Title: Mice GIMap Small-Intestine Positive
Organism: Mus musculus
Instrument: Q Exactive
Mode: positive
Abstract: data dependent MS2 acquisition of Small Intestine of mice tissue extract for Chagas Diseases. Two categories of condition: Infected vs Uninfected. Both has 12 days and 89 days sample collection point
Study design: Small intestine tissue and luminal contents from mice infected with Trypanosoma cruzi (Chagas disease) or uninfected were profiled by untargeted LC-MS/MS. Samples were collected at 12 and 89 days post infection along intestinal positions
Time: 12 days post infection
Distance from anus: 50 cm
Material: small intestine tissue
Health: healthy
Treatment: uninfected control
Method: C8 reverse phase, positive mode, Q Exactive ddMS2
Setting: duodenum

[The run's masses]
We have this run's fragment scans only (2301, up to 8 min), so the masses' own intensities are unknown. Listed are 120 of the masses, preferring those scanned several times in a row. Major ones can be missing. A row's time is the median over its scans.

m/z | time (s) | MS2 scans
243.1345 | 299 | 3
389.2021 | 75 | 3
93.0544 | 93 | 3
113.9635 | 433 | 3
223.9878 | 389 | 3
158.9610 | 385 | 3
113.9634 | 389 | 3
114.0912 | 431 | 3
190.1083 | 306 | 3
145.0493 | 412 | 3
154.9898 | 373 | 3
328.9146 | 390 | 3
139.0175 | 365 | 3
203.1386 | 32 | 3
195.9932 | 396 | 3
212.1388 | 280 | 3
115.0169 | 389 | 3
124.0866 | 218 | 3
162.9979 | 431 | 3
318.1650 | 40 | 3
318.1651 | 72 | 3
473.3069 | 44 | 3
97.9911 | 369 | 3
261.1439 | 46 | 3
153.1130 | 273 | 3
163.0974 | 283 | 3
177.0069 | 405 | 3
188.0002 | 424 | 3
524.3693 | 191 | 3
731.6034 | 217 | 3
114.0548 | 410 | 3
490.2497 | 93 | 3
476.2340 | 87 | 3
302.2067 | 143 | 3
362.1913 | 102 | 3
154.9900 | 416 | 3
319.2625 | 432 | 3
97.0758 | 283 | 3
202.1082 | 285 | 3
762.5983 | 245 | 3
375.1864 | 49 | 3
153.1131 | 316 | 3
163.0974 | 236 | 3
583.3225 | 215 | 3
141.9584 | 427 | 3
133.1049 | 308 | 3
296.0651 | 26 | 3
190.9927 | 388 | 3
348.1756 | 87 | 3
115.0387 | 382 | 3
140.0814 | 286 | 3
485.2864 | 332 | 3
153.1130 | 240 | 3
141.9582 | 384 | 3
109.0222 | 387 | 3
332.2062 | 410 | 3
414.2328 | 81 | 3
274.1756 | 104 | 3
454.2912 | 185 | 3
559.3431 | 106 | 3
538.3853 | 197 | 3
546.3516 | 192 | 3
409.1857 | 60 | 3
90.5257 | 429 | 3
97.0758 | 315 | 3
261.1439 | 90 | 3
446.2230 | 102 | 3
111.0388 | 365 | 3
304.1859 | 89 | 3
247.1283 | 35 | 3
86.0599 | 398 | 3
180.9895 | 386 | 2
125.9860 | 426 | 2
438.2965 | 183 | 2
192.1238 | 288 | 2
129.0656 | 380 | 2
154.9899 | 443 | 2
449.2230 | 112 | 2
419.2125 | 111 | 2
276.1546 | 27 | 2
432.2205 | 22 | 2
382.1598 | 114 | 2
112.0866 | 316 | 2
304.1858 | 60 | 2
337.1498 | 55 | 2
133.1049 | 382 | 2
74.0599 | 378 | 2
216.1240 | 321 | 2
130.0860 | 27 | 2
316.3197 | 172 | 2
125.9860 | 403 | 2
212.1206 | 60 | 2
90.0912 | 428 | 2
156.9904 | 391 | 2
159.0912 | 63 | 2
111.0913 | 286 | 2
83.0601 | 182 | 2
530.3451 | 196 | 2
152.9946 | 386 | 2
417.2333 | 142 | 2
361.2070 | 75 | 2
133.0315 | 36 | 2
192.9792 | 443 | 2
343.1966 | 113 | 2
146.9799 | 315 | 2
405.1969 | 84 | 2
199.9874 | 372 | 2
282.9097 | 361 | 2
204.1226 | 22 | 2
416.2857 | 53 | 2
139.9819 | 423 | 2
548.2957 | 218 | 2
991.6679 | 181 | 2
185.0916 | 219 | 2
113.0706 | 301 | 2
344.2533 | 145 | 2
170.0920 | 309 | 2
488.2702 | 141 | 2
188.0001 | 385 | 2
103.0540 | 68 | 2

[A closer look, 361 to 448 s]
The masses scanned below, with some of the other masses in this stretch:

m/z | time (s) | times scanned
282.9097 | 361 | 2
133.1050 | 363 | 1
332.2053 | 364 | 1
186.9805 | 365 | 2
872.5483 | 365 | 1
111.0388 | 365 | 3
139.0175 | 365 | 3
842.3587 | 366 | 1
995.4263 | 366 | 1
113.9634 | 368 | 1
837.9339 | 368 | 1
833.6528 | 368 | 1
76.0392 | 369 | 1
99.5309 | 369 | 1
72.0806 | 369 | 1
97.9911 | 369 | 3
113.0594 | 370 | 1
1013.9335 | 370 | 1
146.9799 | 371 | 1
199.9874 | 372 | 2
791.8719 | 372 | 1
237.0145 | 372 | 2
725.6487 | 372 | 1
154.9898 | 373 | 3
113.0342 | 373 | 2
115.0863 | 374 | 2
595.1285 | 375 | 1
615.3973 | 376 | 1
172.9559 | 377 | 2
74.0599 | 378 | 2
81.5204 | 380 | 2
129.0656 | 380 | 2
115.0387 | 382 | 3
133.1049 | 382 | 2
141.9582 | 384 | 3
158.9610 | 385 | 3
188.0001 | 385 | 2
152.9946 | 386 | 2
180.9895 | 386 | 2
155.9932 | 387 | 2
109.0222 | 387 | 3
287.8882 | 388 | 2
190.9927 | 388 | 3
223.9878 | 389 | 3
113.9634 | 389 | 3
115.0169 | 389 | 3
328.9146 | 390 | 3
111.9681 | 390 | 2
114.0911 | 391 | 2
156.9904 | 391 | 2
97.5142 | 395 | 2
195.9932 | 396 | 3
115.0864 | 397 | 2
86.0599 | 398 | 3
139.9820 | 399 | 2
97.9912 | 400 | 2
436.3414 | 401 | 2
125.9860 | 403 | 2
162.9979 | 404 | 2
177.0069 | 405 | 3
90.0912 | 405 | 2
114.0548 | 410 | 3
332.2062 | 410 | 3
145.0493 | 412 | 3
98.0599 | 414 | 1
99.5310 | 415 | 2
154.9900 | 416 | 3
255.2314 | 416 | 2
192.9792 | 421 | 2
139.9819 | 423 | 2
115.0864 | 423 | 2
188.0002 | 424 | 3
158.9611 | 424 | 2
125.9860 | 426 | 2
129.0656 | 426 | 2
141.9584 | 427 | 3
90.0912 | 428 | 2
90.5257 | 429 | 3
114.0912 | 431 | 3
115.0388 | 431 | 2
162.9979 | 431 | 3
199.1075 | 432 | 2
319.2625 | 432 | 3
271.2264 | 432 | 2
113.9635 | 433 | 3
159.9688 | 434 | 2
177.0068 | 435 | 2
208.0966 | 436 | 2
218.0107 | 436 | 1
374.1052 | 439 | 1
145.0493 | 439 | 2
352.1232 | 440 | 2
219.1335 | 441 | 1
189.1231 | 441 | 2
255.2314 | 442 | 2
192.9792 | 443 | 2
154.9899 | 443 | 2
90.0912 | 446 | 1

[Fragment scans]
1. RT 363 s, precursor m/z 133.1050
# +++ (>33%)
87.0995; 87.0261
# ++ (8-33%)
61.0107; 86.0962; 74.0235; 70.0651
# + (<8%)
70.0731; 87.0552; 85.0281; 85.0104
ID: Losses from the precursor: CH2O2 to 87.0995. No confident formula. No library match.

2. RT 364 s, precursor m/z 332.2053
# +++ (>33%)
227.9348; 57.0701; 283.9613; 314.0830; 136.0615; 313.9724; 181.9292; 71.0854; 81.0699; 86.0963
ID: Best ion formula, uncertain: C16H30NO6+. This spectrum alone may not be enough to confirm it.

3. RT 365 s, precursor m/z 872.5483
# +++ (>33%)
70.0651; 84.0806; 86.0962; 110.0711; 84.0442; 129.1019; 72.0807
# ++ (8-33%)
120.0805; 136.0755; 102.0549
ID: Low-mass fragments fit 136.0755 C8H10NO+, 129.1019 C6H13N2O+, 120.0805 C8H10N+, 110.0711 C5H8N3+, 102.0549 C4H8NO2+, 86.0962 C5H12N+, 84.0806 C5H10N+, 84.0442 C4H6NO+, 72.0807 C4H10N+, 70.0651 C4H8N+. Possible markers: 136.0755 (tyrosine immonium), 120.0805 (phenylalanine immonium), 110.0711 (histidine immonium). No confident formula. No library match.

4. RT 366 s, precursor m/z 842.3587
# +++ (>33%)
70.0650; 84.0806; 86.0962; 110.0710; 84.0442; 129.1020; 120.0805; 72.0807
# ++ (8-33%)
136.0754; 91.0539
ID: Low-mass fragments fit 136.0754 C8H10NO+, 129.1020 C6H13N2O+, 120.0805 C8H10N+, 110.0710 C5H8N3+, 91.0539 C7H7+, 86.0962 C5H12N+, 84.0806 C5H10N+, 84.0442 C4H6NO+, 72.0807 C4H10N+, 70.0650 C4H8N+. Possible markers: 136.0754 (tyrosine immonium), 120.0805 (phenylalanine immonium), 110.0710 (histidine immonium). No confident formula. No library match.

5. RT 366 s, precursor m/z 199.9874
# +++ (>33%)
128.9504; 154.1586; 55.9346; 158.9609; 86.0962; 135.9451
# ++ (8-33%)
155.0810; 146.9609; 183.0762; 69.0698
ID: Reads as inorganic or metal-containing ion. Estimated probability 0.80.

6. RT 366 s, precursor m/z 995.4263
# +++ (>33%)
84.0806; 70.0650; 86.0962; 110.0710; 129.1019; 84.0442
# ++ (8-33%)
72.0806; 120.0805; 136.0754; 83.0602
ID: Low-mass fragments fit 136.0754 C8H10NO+, 129.1019 C6H13N2O+, 120.0805 C8H10N+, 110.0710 C5H8N3+, 86.0962 C5H12N+, 84.0806 C5H10N+, 84.0442 C4H6NO+, 83.0602 C4H7N2+, 72.0806 C4H10N+, 70.0650 C4H8N+. Possible markers: 136.0754 (tyrosine immonium), 120.0805 (phenylalanine immonium), 110.0710 (histidine immonium). No confident formula. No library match.

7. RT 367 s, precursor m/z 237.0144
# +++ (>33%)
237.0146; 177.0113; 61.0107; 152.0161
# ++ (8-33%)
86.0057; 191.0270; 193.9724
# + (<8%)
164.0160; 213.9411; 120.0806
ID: Tentatively 2-(4,5-dihydro-1,3-thiazol-2-yl)-1,3-benzothiazol-6-ol, Oc1ccc2nc(C3=NCCS3)sc2c1 (C10H8N2OS2, [M+H]+). Estimated probability 0.53. Likely class: Benzothiazoles.
Candidates for C10H8N2OS2 [M+H]+, with the chance of each:
- 53% 2-(4,5-dihydro-1,3-thiazol-2-yl)-1,3-benzothiazol-6-ol, Oc1ccc2nc(C3=NCCS3)sc2c1
- 47% other
Peaks:
- 61.0107 = C2H5S+
- 86.0057 = C3H4NS+
- 152.0161 = C7H6NOS+ (C3H3NS lost)
- 164.0160 = C8H6NOS+ (C2H3NS lost)
- 177.0113 = C8H5N2OS+ (C2H4S lost)
- 191.0270 = C9H7N2OS+ (CH2S lost)
- 237.0146 = precursor

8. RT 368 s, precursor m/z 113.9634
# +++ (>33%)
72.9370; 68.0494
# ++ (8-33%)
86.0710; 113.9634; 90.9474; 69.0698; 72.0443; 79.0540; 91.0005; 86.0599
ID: Likely iron adduct ion: FeC2H4NO+. Estimated probability 0.97.

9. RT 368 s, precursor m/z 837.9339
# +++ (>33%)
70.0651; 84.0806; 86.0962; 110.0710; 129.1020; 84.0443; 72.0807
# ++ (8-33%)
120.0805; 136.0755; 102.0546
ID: Low-mass fragments fit 136.0755 C8H10NO+, 129.1020 C6H13N2O+, 120.0805 C8H10N+, 110.0710 C5H8N3+, 102.0546 C4H8NO2+, 86.0962 C5H12N+, 84.0806 C5H10N+, 84.0443 C4H6NO+, 72.0807 C4H10N+, 70.0651 C4H8N+. Possible markers: 136.0755 (tyrosine immonium), 120.0805 (phenylalanine immonium), 110.0710 (histidine immonium). No confident formula. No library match.

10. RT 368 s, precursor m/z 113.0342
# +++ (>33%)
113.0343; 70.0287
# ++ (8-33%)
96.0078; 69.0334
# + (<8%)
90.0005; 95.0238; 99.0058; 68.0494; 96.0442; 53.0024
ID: [M+H]+ of C4H4N2O2; a weak lead is Uracil, O=c1cc[nH]c(=O)[nH]1 or something close to it. Estimated probability 0.58. Likely class: Diazines.
Candidates for C4H4N2O2 [M+H]+, with the chance of each:
- 41% Uracil, O=c1cc[nH]c(=O)[nH]1
- 59% other
Peaks:
- 70.0287 = C3H4NO+ (HNCO lost)
- 95.0238 = C4H3N2O+ (H2O lost)
- 96.0078 = C4H2NO2+ (NH3 lost)
- 113.0343 = precursor

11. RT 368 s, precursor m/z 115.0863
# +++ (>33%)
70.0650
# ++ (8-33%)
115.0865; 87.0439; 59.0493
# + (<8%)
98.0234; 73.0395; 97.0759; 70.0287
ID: C5H11N2O+; most likely C5H10N2O as [M+H]+. No structure assigned. Estimated probability 0.84. Likely class: Carboxylic acids and derivatives.
Candidates, with the chance of each:
- 16% 3-aminopiperidin-2-one, NC1CCCNC1=O as [M+H]+
- 7% prolinamide, NC(=O)C1CCCN1 as [M+H]+
- 7% 3-amino-5-methylpyrrolidin-2-one, CC1CC(N)C(=O)N1 as [M+H]+
- 6% Ornithine, NCCCC(N)C(=O)O as [M+H-H2O]+
- 64% other
Peaks:
- 59.0493 = C3H7O+ (C2H4N2 lost)
- 70.0650 = C4H8N+ (CH3NO lost)
- 73.0395 = C2H5N2O+ (C3H6 lost)
- 97.0759 = C5H9N2+ (H2O lost)
- 115.0865 = precursor

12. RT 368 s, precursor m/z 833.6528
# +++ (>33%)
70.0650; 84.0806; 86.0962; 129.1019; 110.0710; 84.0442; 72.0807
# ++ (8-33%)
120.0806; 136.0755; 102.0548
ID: Low-mass fragments fit 136.0755 C8H10NO+, 129.1019 C6H13N2O+, 120.0806 C8H10N+, 110.0710 C5H8N3+, 102.0548 C4H8NO2+, 86.0962 C5H12N+, 84.0806 C5H10N+, 84.0442 C4H6NO+, 72.0807 C4H10N+, 70.0650 C4H8N+. Possible markers: 136.0755 (tyrosine immonium), 120.0806 (phenylalanine immonium), 110.0710 (histidine immonium). No confident formula. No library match.

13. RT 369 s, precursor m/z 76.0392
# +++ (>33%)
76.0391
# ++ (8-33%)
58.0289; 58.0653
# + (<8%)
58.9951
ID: C2H6NO2+; most likely C2H5NO2 as [M+H]+. No structure assigned.

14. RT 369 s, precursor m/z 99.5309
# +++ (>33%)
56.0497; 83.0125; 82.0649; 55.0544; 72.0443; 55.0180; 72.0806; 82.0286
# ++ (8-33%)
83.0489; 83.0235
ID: No confident formula. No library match.

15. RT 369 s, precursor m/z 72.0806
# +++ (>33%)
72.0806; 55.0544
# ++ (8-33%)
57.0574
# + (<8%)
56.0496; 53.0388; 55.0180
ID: The ion is C4H10N+. Estimated probability 1.00.
Peaks:
- 55.0544 = C4H7+ (NH3 lost)
- 56.0496 = C3H6N+ (CH4 lost)
- 72.0806 = precursor

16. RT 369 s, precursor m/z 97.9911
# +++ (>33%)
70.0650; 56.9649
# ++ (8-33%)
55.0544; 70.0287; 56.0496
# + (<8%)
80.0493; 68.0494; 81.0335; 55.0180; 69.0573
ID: Reads as inorganic or metal-containing ion. This scan alone may not settle the call. Estimated probability 0.78.

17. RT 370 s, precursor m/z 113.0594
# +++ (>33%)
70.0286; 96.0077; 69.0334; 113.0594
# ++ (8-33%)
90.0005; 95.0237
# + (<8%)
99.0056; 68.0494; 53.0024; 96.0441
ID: The ion is C6H9O2+.

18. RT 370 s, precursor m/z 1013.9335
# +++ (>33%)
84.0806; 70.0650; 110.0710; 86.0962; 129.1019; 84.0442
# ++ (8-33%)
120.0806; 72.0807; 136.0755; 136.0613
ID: Low-mass fragments fit 136.0755 C8H10NO+, 136.0613 C5H6N5+, 129.1019 C6H13N2O+, 120.0806 C8H10N+, 110.0710 C5H8N3+, 86.0962 C5H12N+, 84.0806 C5H10N+, 84.0442 C4H6NO+, 72.0807 C4H10N+, 70.0650 C4H8N+. Possible markers: 136.0755 (tyrosine immonium), 120.0806 (phenylalanine immonium), 110.0710 (histidine immonium). No confident formula. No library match.

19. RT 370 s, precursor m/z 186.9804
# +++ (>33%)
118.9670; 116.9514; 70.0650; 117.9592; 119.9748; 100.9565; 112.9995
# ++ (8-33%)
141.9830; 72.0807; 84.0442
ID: Reads as inorganic or metal-containing ion. Estimated probability 0.80.

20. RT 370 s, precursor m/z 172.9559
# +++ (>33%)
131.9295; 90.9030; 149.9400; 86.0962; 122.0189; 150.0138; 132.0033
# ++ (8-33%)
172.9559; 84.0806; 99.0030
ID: Reads as inorganic or metal-containing ion. Estimated probability 0.80.

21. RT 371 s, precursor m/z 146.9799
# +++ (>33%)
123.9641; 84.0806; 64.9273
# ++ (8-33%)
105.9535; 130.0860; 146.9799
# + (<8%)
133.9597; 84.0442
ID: Reads as inorganic or metal-containing ion. Estimated probability 0.80.

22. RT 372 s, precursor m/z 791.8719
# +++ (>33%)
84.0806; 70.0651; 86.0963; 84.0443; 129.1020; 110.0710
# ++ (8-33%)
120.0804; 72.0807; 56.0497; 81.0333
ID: Low-mass fragments fit 129.1020 C6H13N2O+, 120.0804 C8H10N+, 110.0710 C5H8N3+, 86.0963 C5H12N+, 84.0806 C5H10N+, 84.0443 C4H6NO+, 81.0333 C5H5O+, 72.0807 C4H10N+, 70.0651 C4H8N+, 56.0497 C3H6N+. Possible markers: 120.0804 (phenylalanine immonium), 110.0710 (histidine immonium), 86.0963 (leucine or isoleucine immonium). No confident formula. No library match.

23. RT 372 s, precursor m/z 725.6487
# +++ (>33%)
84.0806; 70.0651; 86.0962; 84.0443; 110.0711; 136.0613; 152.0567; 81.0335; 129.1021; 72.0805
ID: Low-mass fragments fit 136.0613 C5H6N5+, 129.1021 C6H13N2O+, 110.0711 C5H8N3+, 86.0962 C5H12N+, 84.0806 C5H10N+, 84.0443 C4H6NO+, 81.0335 C5H5O+, 72.0805 C4H10N+, 70.0651 C4H8N+. Possible markers: 136.0613 (protonated adenine), 110.0711 (histidine immonium), 86.0962 (leucine or isoleucine immonium). No confident formula. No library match.

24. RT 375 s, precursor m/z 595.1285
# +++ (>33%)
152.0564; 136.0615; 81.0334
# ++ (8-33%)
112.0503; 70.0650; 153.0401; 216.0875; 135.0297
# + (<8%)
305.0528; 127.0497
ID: Low-mass fragments fit 136.0615 C5H6N5+, 135.0297 C5H3N4O+, 127.0497 C5H7N2O2+, 112.0503 C4H6N3O+, 81.0334 C5H5O+, 70.0650 C4H8N+. Possible markers: 136.0615 (protonated adenine). No confident formula. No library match.

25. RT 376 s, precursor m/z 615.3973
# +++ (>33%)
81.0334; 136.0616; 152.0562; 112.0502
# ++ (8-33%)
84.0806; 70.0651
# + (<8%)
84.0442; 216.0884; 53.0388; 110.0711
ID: Low-mass fragments fit 136.0616 C5H6N5+, 112.0502 C4H6N3O+, 110.0711 C5H8N3+, 84.0806 C5H10N+, 84.0442 C4H6NO+, 81.0334 C5H5O+, 70.0651 C4H8N+, 53.0388 C4H5+. Possible markers: 136.0616 (protonated adenine). No confident formula. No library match.

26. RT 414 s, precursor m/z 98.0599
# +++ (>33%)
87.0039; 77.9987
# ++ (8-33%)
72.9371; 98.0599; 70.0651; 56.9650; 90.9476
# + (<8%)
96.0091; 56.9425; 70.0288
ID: The ion is C5H8NO+. This ion alone may not settle the call. Much of the strong signal is not assigned to this ion.

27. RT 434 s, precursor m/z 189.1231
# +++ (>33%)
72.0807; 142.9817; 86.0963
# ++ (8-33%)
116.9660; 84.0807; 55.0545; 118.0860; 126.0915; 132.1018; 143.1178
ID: C8H17N2O3+; most likely C8H16N2O3 as [M+H]+. No structure assigned. Estimated probability 0.92.
Peaks:
- 55.0545 = C4H7+
- 72.0807 = C4H10N+
- 84.0807 = C5H10N+
- 86.0963 = C5H12N+
- 118.0860 = C5H12NO2+ (C3H5NO lost)
- 126.0915 = C7H12NO+ (CH5NO2 lost)
- 132.1018 = C6H14NO2+ (C2H3NO lost)
- 143.1178 = C7H15N2O+ (CH2O2 lost)

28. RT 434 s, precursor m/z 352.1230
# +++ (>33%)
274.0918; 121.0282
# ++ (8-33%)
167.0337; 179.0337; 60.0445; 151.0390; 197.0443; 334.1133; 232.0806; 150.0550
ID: Level 3: related to the [M+H]+ ion of Aceneuramic acid, CC(=O)NC(C(O)CC(=O)C(=O)O)C(O)C(O)C(O)CO, with +C2H2O (+42.0106 Da). 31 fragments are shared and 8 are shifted. Likely C13H21NO10, observed as [M+H]+. Treat the relationship as a lead only.
Peaks:
- 60.0445 = C2H6NO+
- 121.0282 = C7H5O2+
- 150.0550 = C8H8NO2+
- 151.0390 = C8H7O3+
- 167.0337 = C8H7O4+
- 179.0337 = C9H7O4+
- 232.0806 = C9H14NO6+
- 274.0918 = C11H16NO7+ (C2H6O3 lost)
- 334.1133 = C13H20NO9+ (H2O lost)

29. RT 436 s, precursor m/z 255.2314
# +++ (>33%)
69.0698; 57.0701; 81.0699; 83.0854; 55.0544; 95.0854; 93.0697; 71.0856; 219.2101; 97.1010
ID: Lipid FA 16:1 (C16H30O2, [M+H]+), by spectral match. Class: fatty acid.
Peaks:
- 55.0544 = C4H7+
- 57.0701 = C4H9+
- 69.0698 = C5H9+
- 71.0856 = C5H11+
- 81.0699 = C6H9+
- 83.0854 = C6H11+
- 93.0697 = C7H9+
- 95.0854 = C7H11+
- 97.1010 = C7H13+
- 219.2101 = C16H27+ (2 H2O lost)

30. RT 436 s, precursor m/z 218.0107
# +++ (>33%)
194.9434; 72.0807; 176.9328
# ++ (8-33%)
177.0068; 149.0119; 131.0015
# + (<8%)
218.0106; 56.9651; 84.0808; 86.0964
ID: No confident formula. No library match.

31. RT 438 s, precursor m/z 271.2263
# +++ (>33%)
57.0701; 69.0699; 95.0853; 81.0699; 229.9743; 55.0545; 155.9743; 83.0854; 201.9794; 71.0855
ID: The ion is C16H31O3+. Estimated probability 0.99.
Peaks:
- 55.0545 = C4H7+
- 57.0701 = C4H9+
- 69.0699 = C5H9+
- 71.0855 = C5H11+
- 81.0699 = C6H9+
- 83.0854 = C6H11+
- 95.0853 = C7H11+

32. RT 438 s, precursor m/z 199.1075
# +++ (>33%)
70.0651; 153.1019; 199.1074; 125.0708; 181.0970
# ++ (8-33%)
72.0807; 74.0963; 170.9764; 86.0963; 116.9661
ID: C9H15N2O3+; most likely C9H14N2O3 as [M+H]+. No structure assigned. Estimated probability 0.94. Likely class: Carboxylic acids and derivatives.
Candidates for C9H14N2O3 [M+H]+, with the chance of each:
- 45% O=C1NC(CCO)C(=O)N2CCCC12
- 55% other
Peaks:
- 70.0651 = C4H8N+
- 72.0807 = C4H10N+
- 74.0963 = C4H12N+
- 86.0963 = C5H12N+
- 125.0708 = C6H9N2O+ (C3H6O2 lost)
- 153.1019 = C8H13N2O+ (CH2O2 lost)
- 181.0970 = C9H13N2O2+ (H2O lost)
- 199.1074 = precursor

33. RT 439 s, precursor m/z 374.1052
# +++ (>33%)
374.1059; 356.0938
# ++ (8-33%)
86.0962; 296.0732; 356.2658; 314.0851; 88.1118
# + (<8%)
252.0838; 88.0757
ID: Appears at about the same time as scan 28, and together they fit one molecule, C13H21NO10, as [M+H]+ there and [M+Na]+ here. So this ion is probably C13H21NNaO10+.
Candidates for C13H21NO10 [M+Na]+, with the chance of each:
- 12% N-Acetyl-9-O-acetylneuraminic acid, CC(=O)NC1C(O)CC(O)(C(=O)O)OC1C(O)C(O)COC(C)=O
- 12% CC(=O)NC1C(OC(C)=O)CC(O)(C(=O)O)OC1C(O)C(O)CO
- 8% 7-O-Acetyl-N-acetylneuraminic acid, CC(=O)NC1C(O)CC(O)(C(=O)O)OC1C(OC(C)=O)C(O)CO
- 4% CC(=O)N(C(C)=O)C1C(O)CC(O)(C(=O)O)OC1C(O)C(O)CO
- 3% CC(=O)NC1C(O)CC(O)(C(=O)O)OC1C(O)C(CO)OC(C)=O
- 61% other
Peaks:
- 86.0962 = C5H12N+
- 88.0757 = C4H10NO+
- 88.1118 = C5H14N+
- 252.0838 = C10H15NNaO5+
- 296.0732 = C11H15NNaO7+ (C2H6O3 lost)
- 356.0938 = C13H19NNaO9+ (H2O lost)
- 374.1059 = precursor

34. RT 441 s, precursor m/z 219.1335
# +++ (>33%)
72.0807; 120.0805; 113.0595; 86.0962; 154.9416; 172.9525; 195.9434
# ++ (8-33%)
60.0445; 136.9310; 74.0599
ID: C9H19N2O4+; most likely C9H18N2O4 as [M+H]+. No structure assigned. Estimated probability 0.99. Likely class: Carboxylic acids and derivatives.
Peaks:
- 60.0445 = C2H6NO+
- 72.0807 = C4H10N+
- 74.0599 = C3H8NO+
- 86.0962 = C5H12N+
- 113.0595 = C6H9O2+
- 120.0805 = C8H10N+

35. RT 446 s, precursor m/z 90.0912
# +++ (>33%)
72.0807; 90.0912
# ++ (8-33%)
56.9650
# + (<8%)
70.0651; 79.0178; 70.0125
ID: C4H12NO+; most likely C4H11NO as [M+H]+. No structure assigned. Estimated probability 1.00. Likely class: Organonitrogen compounds.
Candidates for C4H11NO [M+H]+, with the chance of each:
- 50% Dimethylethanolamine, CN(C)CCO
- 50% other
Peaks:
- 72.0807 = C4H10N+ (H2O lost)
- 90.0912 = precursor

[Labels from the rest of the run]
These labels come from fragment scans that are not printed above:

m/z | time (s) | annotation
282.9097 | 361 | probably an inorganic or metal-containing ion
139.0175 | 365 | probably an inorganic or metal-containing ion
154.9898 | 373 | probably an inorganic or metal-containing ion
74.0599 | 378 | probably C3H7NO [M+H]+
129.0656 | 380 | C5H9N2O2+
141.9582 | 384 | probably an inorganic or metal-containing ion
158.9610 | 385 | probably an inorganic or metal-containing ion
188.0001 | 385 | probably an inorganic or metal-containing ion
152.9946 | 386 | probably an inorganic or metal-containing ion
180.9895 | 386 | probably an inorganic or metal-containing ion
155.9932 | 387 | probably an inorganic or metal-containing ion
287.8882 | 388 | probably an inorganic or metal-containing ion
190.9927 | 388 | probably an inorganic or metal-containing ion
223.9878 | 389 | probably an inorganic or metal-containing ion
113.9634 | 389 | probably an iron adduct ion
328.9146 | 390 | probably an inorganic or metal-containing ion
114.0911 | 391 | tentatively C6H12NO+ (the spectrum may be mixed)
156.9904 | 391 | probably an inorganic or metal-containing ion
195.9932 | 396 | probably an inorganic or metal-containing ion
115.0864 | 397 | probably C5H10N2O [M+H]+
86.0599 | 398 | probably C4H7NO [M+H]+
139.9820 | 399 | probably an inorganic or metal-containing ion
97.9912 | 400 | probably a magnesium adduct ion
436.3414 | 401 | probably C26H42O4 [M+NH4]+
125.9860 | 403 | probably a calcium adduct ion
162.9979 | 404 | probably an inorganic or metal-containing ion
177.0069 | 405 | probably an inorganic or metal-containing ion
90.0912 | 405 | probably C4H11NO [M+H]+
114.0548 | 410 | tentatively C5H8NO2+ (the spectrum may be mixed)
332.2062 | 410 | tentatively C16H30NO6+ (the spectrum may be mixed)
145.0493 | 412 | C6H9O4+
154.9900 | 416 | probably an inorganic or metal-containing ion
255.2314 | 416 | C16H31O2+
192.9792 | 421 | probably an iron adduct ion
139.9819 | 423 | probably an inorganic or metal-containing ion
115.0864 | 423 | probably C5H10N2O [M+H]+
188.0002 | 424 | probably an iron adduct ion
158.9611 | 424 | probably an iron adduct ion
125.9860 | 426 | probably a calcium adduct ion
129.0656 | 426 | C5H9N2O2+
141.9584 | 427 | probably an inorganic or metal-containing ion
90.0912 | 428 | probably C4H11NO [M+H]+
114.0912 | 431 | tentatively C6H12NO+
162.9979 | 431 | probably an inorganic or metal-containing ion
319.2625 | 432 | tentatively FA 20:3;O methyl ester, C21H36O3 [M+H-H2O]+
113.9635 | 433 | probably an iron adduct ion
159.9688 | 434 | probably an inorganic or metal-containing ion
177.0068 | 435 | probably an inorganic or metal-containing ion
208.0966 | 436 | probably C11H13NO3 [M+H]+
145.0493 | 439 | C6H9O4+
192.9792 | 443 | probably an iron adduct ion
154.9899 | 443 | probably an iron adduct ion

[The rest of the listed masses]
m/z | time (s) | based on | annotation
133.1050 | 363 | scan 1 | unknown
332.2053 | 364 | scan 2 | tentatively C16H30NO6+
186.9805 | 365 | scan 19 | probably an inorganic or metal-containing ion
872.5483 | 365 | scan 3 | unknown
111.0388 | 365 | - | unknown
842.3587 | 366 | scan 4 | unknown
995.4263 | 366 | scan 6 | unknown
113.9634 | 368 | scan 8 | probably an iron adduct ion
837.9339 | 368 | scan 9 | unknown
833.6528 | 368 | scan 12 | unknown
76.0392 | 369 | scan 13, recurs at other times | probably C2H5NO2 [M+H]+ (perhaps background, or a peak's tail)
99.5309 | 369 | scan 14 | unknown
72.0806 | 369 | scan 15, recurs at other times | C4H10N+ (perhaps background, or a peak's tail)
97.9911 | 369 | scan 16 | probably an inorganic or metal-containing ion
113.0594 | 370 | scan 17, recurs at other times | probably C6H9O2+ (perhaps background, or a peak's tail)
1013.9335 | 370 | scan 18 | unknown
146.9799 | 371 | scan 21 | probably an inorganic or metal-containing ion
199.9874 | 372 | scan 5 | probably an inorganic or metal-containing ion
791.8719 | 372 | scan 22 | unknown
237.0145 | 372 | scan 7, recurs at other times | tentatively 2-(4,5-dihydro-1,3-thiazol-2-yl)-1,3-benzothiazol-6-ol, C10H8N2OS2 [M+H]+ (perhaps background, or a peak's tail)
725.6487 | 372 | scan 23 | unknown
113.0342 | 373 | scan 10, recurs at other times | tentatively Uracil or an isomer, C4H4N2O2 [M+H]+ (perhaps background, or a peak's tail)
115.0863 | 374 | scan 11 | probably C5H10N2O [M+H]+
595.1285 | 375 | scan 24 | unknown
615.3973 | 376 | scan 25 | unknown
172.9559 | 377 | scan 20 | probably an inorganic or metal-containing ion
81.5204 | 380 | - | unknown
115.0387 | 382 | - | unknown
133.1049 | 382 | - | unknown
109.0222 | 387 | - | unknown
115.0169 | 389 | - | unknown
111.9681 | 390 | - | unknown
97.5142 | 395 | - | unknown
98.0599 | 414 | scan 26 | probably C5H8NO+ (the spectrum may be mixed)
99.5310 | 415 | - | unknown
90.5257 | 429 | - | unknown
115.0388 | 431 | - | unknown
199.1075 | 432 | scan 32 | probably C9H14N2O3 [M+H]+
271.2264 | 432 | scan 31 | C16H31O3+
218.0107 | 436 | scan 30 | unknown
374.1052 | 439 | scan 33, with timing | probably [M+Na]+ of the molecule that gives 352.1232 (C13H21NO10)
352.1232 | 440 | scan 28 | probably C13H21NO10 [M+H]+
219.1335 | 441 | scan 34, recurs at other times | probably C9H18N2O4 [M+H]+ (perhaps background, or a peak's tail)
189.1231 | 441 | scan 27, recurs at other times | probably C8H16N2O3 [M+H]+ (perhaps background, or a peak's tail)
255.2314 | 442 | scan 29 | putatively FA 16:1, C16H30O2 [M+H]+
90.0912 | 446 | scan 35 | probably C4H11NO [M+H]+

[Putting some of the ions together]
- At 440 s, 2 masses probably come from one molecule, C13H21NO10: 352.1232 [M+H]+ and 374.1052 [M+Na]+.